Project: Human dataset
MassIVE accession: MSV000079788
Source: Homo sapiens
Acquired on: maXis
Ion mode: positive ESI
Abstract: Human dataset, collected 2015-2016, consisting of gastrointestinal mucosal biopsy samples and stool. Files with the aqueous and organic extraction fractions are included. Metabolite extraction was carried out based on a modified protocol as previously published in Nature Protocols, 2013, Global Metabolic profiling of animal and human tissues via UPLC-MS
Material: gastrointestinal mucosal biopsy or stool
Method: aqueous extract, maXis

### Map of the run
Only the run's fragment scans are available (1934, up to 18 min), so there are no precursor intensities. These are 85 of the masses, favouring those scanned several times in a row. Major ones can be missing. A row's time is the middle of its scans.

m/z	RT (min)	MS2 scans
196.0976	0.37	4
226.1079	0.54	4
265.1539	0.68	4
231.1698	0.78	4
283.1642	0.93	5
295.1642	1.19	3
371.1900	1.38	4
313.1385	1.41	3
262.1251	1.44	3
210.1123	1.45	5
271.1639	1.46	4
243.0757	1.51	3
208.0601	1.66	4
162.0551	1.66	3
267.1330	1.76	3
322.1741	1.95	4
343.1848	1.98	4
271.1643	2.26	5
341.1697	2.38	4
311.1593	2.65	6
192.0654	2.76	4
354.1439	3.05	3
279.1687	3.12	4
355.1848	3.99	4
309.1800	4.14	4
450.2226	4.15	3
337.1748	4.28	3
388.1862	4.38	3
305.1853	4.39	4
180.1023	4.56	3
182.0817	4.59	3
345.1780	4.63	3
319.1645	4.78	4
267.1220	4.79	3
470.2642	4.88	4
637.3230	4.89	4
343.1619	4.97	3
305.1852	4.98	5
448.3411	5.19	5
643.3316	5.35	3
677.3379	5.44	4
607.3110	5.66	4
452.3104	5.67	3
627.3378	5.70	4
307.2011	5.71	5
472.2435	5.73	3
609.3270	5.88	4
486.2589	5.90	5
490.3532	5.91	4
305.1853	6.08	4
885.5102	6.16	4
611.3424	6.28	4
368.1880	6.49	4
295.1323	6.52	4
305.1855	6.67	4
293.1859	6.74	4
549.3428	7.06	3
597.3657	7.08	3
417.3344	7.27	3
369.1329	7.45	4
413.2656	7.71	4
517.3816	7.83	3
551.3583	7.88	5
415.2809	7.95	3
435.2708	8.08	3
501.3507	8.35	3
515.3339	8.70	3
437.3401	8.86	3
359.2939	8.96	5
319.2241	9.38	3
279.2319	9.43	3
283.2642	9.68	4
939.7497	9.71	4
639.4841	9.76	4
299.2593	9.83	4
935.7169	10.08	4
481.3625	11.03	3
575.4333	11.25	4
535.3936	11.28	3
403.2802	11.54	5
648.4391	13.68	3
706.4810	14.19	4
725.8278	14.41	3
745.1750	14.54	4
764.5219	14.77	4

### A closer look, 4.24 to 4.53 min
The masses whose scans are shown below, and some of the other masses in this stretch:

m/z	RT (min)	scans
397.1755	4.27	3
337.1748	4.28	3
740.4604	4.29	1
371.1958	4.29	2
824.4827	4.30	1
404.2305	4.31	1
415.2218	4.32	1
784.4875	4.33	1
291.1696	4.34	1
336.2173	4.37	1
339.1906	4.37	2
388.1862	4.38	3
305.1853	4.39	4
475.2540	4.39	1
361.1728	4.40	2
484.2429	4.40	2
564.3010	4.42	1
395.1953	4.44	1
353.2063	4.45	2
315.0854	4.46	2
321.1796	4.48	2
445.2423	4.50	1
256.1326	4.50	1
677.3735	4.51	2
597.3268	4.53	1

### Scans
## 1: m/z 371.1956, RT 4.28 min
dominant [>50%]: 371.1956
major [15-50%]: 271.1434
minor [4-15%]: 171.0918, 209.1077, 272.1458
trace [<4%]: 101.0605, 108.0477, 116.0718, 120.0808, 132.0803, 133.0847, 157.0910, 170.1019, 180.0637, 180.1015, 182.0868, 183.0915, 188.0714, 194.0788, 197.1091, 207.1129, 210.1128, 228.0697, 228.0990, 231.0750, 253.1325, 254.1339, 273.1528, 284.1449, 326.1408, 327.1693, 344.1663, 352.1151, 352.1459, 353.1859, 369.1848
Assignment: Ion C21H27N2O4+, likely [M+H]+ of C21H26N2O4; structure open.
Assigned peaks: 101.0605: C5H9O2+; 171.0918: C11H11N2+; 180.1015: C10H14NO2+; 209.1077: C14H13N2+; 253.1325: C16H17N2O+; 271.1434: C16H19N2O2+; 353.1859: C21H25N2O3+ (H2O lost); 371.1956: C21H27N2O4+ (precursor)

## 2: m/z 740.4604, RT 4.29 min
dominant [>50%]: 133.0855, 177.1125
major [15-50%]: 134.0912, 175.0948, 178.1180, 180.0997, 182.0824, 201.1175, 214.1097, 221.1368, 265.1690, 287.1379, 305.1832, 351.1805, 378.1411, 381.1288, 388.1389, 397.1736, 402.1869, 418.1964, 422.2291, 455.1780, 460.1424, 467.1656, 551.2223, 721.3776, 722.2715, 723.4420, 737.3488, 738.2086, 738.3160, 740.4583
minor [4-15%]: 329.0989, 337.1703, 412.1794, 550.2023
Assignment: Best ion formula, uncertain: C32H70NO17+.

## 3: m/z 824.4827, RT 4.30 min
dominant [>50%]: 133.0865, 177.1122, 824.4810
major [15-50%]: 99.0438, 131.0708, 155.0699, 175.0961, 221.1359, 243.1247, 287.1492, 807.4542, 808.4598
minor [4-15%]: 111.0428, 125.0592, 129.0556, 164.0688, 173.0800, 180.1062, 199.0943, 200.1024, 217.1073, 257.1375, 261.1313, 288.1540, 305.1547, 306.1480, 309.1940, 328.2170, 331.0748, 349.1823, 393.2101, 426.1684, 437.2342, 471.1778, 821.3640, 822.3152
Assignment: Precursor loses NH3 to 807.4542. Small ions: 133.0865 C6H13O3+.

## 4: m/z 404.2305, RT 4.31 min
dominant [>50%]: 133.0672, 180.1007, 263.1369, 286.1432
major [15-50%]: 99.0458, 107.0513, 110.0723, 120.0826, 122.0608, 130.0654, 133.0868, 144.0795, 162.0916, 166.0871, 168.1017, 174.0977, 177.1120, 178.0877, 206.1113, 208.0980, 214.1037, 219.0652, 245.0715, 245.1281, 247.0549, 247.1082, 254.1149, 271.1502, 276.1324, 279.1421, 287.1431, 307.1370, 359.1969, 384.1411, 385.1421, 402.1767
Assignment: Small ions: 130.0654 C9H8N+, 122.0608 C7H8NO+.

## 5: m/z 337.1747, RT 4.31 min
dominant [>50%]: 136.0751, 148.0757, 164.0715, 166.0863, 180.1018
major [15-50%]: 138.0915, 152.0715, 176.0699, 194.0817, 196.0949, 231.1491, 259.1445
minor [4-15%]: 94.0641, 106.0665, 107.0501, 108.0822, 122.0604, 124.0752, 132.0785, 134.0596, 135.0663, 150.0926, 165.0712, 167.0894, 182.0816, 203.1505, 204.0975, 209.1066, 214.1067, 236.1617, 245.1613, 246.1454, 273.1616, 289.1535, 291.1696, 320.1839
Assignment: Best ion formula, uncertain: C17H25N2O5+.
Assigned peaks: 94.0641: C6H8N+; 107.0501: C7H7O+; 122.0604: C7H8NO+; 124.0752: C7H10NO+; 134.0596: C8H8NO+; 135.0663: C5H11O4+; 136.0751: C8H10NO+; 138.0915: C8H12NO+; 148.0757: C9H10NO+; 150.0926: C9H12NO+; 152.0715: C8H10NO2+; 164.0715: C9H10NO2+; 165.0712: C13H9+; 166.0863: C9H12NO2+; 176.0699: C10H10NO2+; 180.1018: C10H14NO2+; 182.0816: C9H12NO3+; 194.0817: C10H12NO3+; 209.1066: C14H13N2+; 214.1067: C10H16NO4+; 231.1491: C14H19N2O+; 259.1445: C15H19N2O2+ (C2H6O3 lost); 273.1616: C16H21N2O2+ (CH2O2 + H2O lost); 289.1535: C16H21N2O3+ (CH4O2 lost); 291.1696: C16H23N2O3+ (CH2O2 lost)

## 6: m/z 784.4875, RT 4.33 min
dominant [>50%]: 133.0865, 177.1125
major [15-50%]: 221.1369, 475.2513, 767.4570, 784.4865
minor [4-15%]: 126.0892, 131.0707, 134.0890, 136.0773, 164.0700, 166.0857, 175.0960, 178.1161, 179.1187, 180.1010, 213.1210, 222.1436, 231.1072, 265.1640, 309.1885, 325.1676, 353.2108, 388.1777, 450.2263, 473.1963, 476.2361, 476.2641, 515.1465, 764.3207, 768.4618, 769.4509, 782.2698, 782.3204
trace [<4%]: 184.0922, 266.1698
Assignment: [M+NH4]+ of C34H70O18; probably HO-PEG17-OH, OCCOCCOCCOCCOCCOCCOCCOCCOCCOCCOCCOCCOCCOCCOCCOCCOCCO or a near isomer. Class: Organooxygen compounds.
Assigned peaks: 131.0707: C6H11O3+; 133.0865: C6H13O3+; 164.0700: C9H10NO2+; 166.0857: C9H12NO2+; 175.0960: C8H15O4+; 177.1125: C8H17O4+; 180.1010: C10H14NO2+; 221.1369: C10H21O5+; 265.1640: C12H25O6+; 309.1885: C14H29O7+; 353.2108: C23H29O3+; 388.1777: C21H26NO6+; 784.4865: C34H74NO18+ (precursor)
Structure candidates for C34H70O18 [M+NH4]+, most likely first: HO-PEG17-OH, OCCOCCOCCOCCOCCOCCOCCOCCOCCOCCOCCOCCOCCOCCOCCOCCOCCO, p=0.34; not listed, p=0.66

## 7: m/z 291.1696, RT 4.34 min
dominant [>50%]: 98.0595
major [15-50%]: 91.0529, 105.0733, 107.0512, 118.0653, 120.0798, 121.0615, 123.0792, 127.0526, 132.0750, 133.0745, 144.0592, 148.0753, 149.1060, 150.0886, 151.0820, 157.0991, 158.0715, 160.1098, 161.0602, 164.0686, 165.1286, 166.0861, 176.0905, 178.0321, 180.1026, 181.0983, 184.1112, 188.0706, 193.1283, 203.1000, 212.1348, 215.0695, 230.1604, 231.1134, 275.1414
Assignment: Ion C16H23N2O3+, likely [M+H]+ of C16H22N2O3; structure open.

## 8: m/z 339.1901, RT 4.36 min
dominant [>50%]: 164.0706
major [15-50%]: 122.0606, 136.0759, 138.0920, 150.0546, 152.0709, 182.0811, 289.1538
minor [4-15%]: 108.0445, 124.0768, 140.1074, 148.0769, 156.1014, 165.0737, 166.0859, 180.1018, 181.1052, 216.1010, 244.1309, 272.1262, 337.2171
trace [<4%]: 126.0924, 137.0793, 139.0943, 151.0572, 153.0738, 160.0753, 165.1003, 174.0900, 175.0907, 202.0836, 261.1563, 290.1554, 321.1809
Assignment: Best ion formula, uncertain: C17H27N2O5+. Another ion of the same compound would help confirm this.
Assigned peaks: 108.0445: C6H6NO+; 122.0606: C7H8NO+; 124.0768: C7H10NO+; 136.0759: C8H10NO+; 138.0920: C8H12NO+; 140.1074: C8H14NO+; 148.0769: C9H10NO+; 150.0546: C8H8NO2+; 152.0709: C8H10NO2+; 156.1014: C8H14NO2+; 164.0706: C9H10NO2+; 166.0859: C9H12NO2+; 180.1018: C10H14NO2+; 182.0811: C9H12NO3+; 272.1262: C16H18NO3+; 289.1538: C16H21N2O3+

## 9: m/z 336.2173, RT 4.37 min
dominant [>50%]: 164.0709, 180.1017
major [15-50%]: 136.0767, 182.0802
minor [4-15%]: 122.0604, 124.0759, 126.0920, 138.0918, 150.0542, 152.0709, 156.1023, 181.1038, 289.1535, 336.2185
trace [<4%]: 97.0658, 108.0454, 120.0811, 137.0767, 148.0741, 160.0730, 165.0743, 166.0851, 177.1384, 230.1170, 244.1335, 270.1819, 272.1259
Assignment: Ion C19H30NO4+, likely [M+H]+ of C19H29NO4; structure open. A better scan would help confirm this.
Assigned peaks: 122.0604: C7H8NO+; 124.0759: C7H10NO+; 126.0920: C7H12NO+; 136.0767: C8H10NO+; 138.0918: C8H12NO+; 150.0542: C8H8NO2+; 152.0709: C8H10NO2+; 156.1023: C8H14NO2+; 164.0709: C9H10NO2+; 180.1017: C10H14NO2+; 182.0802: C9H12NO3+; 336.2185: C19H30NO4+ (precursor)

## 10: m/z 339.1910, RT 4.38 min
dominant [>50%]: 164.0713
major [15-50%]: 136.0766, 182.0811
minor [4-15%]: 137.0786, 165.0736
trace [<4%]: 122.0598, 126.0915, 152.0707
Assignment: Best ion formula, uncertain: C17H27N2O5+. Another ion of the same compound would help confirm this.
Assigned peaks: 136.0766: C8H10NO+; 164.0713: C9H10NO2+; 182.0811: C9H12NO3+

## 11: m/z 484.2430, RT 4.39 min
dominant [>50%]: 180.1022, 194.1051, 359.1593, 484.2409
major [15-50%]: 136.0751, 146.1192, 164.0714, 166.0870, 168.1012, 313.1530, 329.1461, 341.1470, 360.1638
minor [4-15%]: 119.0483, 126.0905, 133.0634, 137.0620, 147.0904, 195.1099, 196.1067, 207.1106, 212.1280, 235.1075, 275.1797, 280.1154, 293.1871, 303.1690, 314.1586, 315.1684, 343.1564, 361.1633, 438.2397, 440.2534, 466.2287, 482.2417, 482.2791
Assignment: Best ion formula, uncertain: C26H34N3O6+.
Assigned peaks: 119.0483: C8H7O+; 126.0905: C7H12NO+; 133.0634: C7H7N3+•; 136.0751: C8H10NO+; 164.0714: C9H10NO2+; 166.0870: C9H12NO2+; 168.1012: C9H14NO2+; 180.1022: C10H14NO2+; 194.1051: C10H14N2O2+•; 212.1280: C11H18NO3+; 235.1075: C12H15N2O3+; 275.1797: C21H23+; 293.1871: C16H25N2O3+; 303.1690: C17H23N2O3+; 313.1530: C18H21N2O3+; 359.1593: C19H23N2O5+; 438.2397: C25H32N3O4+ (CH2O2 lost); 440.2534: C25H34N3O4+ (CO2 lost); 484.2409: C26H34N3O6+ (precursor)

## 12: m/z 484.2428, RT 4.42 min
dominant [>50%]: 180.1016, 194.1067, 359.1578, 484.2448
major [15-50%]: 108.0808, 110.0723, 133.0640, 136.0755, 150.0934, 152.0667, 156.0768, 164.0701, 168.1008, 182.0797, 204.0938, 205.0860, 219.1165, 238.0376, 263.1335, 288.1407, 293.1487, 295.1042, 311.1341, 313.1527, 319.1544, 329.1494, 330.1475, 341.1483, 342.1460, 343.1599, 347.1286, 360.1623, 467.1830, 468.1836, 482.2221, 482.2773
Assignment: Small ions: 108.0808 C7H10N+.

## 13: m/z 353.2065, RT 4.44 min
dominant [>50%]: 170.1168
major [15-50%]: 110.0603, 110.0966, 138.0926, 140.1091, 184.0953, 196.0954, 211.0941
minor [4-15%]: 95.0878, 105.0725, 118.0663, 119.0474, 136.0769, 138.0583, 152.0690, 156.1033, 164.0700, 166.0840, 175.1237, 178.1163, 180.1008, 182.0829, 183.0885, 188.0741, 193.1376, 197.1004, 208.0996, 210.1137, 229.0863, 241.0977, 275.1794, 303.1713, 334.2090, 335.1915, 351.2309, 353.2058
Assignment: Best ion formula, uncertain: C18H29N2O5+. A better scan would help confirm this.
Assigned peaks: 110.0603: C6H8NO+; 110.0966: C7H12N+; 118.0663: C8H8N+; 136.0769: C8H10NO+; 138.0926: C8H12NO+; 164.0700: C9H10NO2+; 170.1168: C9H16NO2+; 175.1237: C11H15N2+; 180.1008: C10H14NO2+; 196.0954: C10H14NO3+; 210.1137: C11H16NO3+; 303.1713: C17H23N2O3+; 353.2058: C18H29N2O5+ (precursor)
Structure candidates for C18H25NO5 [M+NH4]+, most likely first: Senecionine, CC=C1CC(C)C(C)(O)C(=O)OCC2=CCN3CCC(OC1=O)C23, p=0.06; Senecivernine, C=C1C(=O)OC2CCN3CC=C(COC(=O)C(C)(O)C(C)C1C)C23, p=0.03; retroisosenine, CC1CC2(C)CC(=O)OC3CCN4CC=C(COC(=O)C1(C)O2)C34, p=0.03; not listed, p=0.88

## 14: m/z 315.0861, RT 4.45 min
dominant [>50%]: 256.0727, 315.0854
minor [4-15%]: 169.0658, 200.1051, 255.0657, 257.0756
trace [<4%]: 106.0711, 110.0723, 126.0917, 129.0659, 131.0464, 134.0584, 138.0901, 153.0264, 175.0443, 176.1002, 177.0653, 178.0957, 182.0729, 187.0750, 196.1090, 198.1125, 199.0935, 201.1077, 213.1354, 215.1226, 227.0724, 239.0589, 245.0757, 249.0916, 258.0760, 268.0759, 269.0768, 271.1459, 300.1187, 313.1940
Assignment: Ion C17H15O6+, likely [M+H]+ of C17H14O6; structure open.
Assigned peaks: 169.0658: C12H9O+; 255.0657: C15H11O4+ (C2H4O2 lost); 256.0727: C15H12O4+•; 315.0854: C17H15O6+ (precursor)
Structure candidates for C17H14O6 [M+H]+, most likely first: COc1ccc2c(c1)c(=O)oc1c(C)c(OCC(=O)O)ccc12, p=0.48; not listed, p=0.52

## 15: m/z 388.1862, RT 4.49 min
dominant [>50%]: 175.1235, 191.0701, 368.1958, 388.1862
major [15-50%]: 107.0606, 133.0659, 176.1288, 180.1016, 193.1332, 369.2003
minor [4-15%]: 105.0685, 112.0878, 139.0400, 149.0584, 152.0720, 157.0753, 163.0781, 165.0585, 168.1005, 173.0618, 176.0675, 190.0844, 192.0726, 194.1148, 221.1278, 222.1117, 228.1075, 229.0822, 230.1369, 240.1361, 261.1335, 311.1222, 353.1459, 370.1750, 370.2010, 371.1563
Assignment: Best ion formula, uncertain: C20H26N3O5+.
Assigned peaks: 107.0606: C6H7N2+; 112.0878: C5H10N3+; 133.0659: C9H9O+; 139.0400: C7H7O3+; 157.0753: C10H9N2+; 165.0585: C12H7N+•; 175.1235: C11H15N2+; 176.0675: C5H10N3O4+; 180.1016: C10H14NO2+; 191.0701: C11H11O3+; 193.1332: C11H17N2O+; 221.1278: C12H17N2O2+; 222.1117: C12H16NO3+; 229.0822: C9H13N2O5+; 370.1750: C20H24N3O4+ (H2O lost); 388.1862: C20H26N3O5+ (precursor)

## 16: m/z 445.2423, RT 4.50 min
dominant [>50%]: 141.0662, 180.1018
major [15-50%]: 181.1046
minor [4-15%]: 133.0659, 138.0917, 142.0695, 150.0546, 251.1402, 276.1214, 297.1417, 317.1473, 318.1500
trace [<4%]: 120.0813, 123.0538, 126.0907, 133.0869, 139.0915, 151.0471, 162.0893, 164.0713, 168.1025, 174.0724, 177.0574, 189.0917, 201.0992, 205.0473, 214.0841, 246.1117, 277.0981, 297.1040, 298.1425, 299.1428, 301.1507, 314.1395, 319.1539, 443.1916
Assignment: Ranked ion formulas (unconfirmed): C23H33N4O5+ 0.09.

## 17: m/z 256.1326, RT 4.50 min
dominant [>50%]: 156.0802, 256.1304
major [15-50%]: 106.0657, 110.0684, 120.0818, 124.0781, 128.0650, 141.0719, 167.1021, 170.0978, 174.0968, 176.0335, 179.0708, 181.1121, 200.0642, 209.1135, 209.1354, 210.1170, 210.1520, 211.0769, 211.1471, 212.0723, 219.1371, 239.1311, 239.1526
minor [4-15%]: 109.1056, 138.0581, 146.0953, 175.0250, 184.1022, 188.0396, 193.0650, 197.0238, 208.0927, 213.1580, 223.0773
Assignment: Small ions: 120.0818 C8H10N+, 106.0657 C7H8N+.

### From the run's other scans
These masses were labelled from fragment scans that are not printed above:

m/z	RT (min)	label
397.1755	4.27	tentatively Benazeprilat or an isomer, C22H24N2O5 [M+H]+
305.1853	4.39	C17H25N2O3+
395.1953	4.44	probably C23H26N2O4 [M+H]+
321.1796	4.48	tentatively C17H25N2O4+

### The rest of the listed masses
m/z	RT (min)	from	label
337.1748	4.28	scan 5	tentatively C17H25N2O5+
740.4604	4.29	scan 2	tentatively C32H70NO17+, in a PEG-type series, so probably a contaminant
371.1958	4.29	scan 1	probably C21H26N2O4 [M+H]+
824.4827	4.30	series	likely an ethoxylated polymer, in a series with steps of C2H4O
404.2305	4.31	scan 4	unknown
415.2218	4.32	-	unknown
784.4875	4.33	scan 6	likely HO-PEG17-OH or an isomer, C34H70O18 [M+NH4]+, usually a lab contaminant
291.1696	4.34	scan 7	probably C16H22N2O3 [M+H]+
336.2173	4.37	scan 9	probably C19H29NO4 [M+H]+
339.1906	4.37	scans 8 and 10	tentatively C17H27N2O5+
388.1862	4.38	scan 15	tentatively C20H26N3O5+
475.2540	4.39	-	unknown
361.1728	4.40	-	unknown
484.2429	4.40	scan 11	tentatively C26H34N3O6+
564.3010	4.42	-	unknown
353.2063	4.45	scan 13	tentatively C18H29N2O5+
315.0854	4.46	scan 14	probably C17H14O6 [M+H]+
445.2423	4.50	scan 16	unknown
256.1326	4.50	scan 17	unknown
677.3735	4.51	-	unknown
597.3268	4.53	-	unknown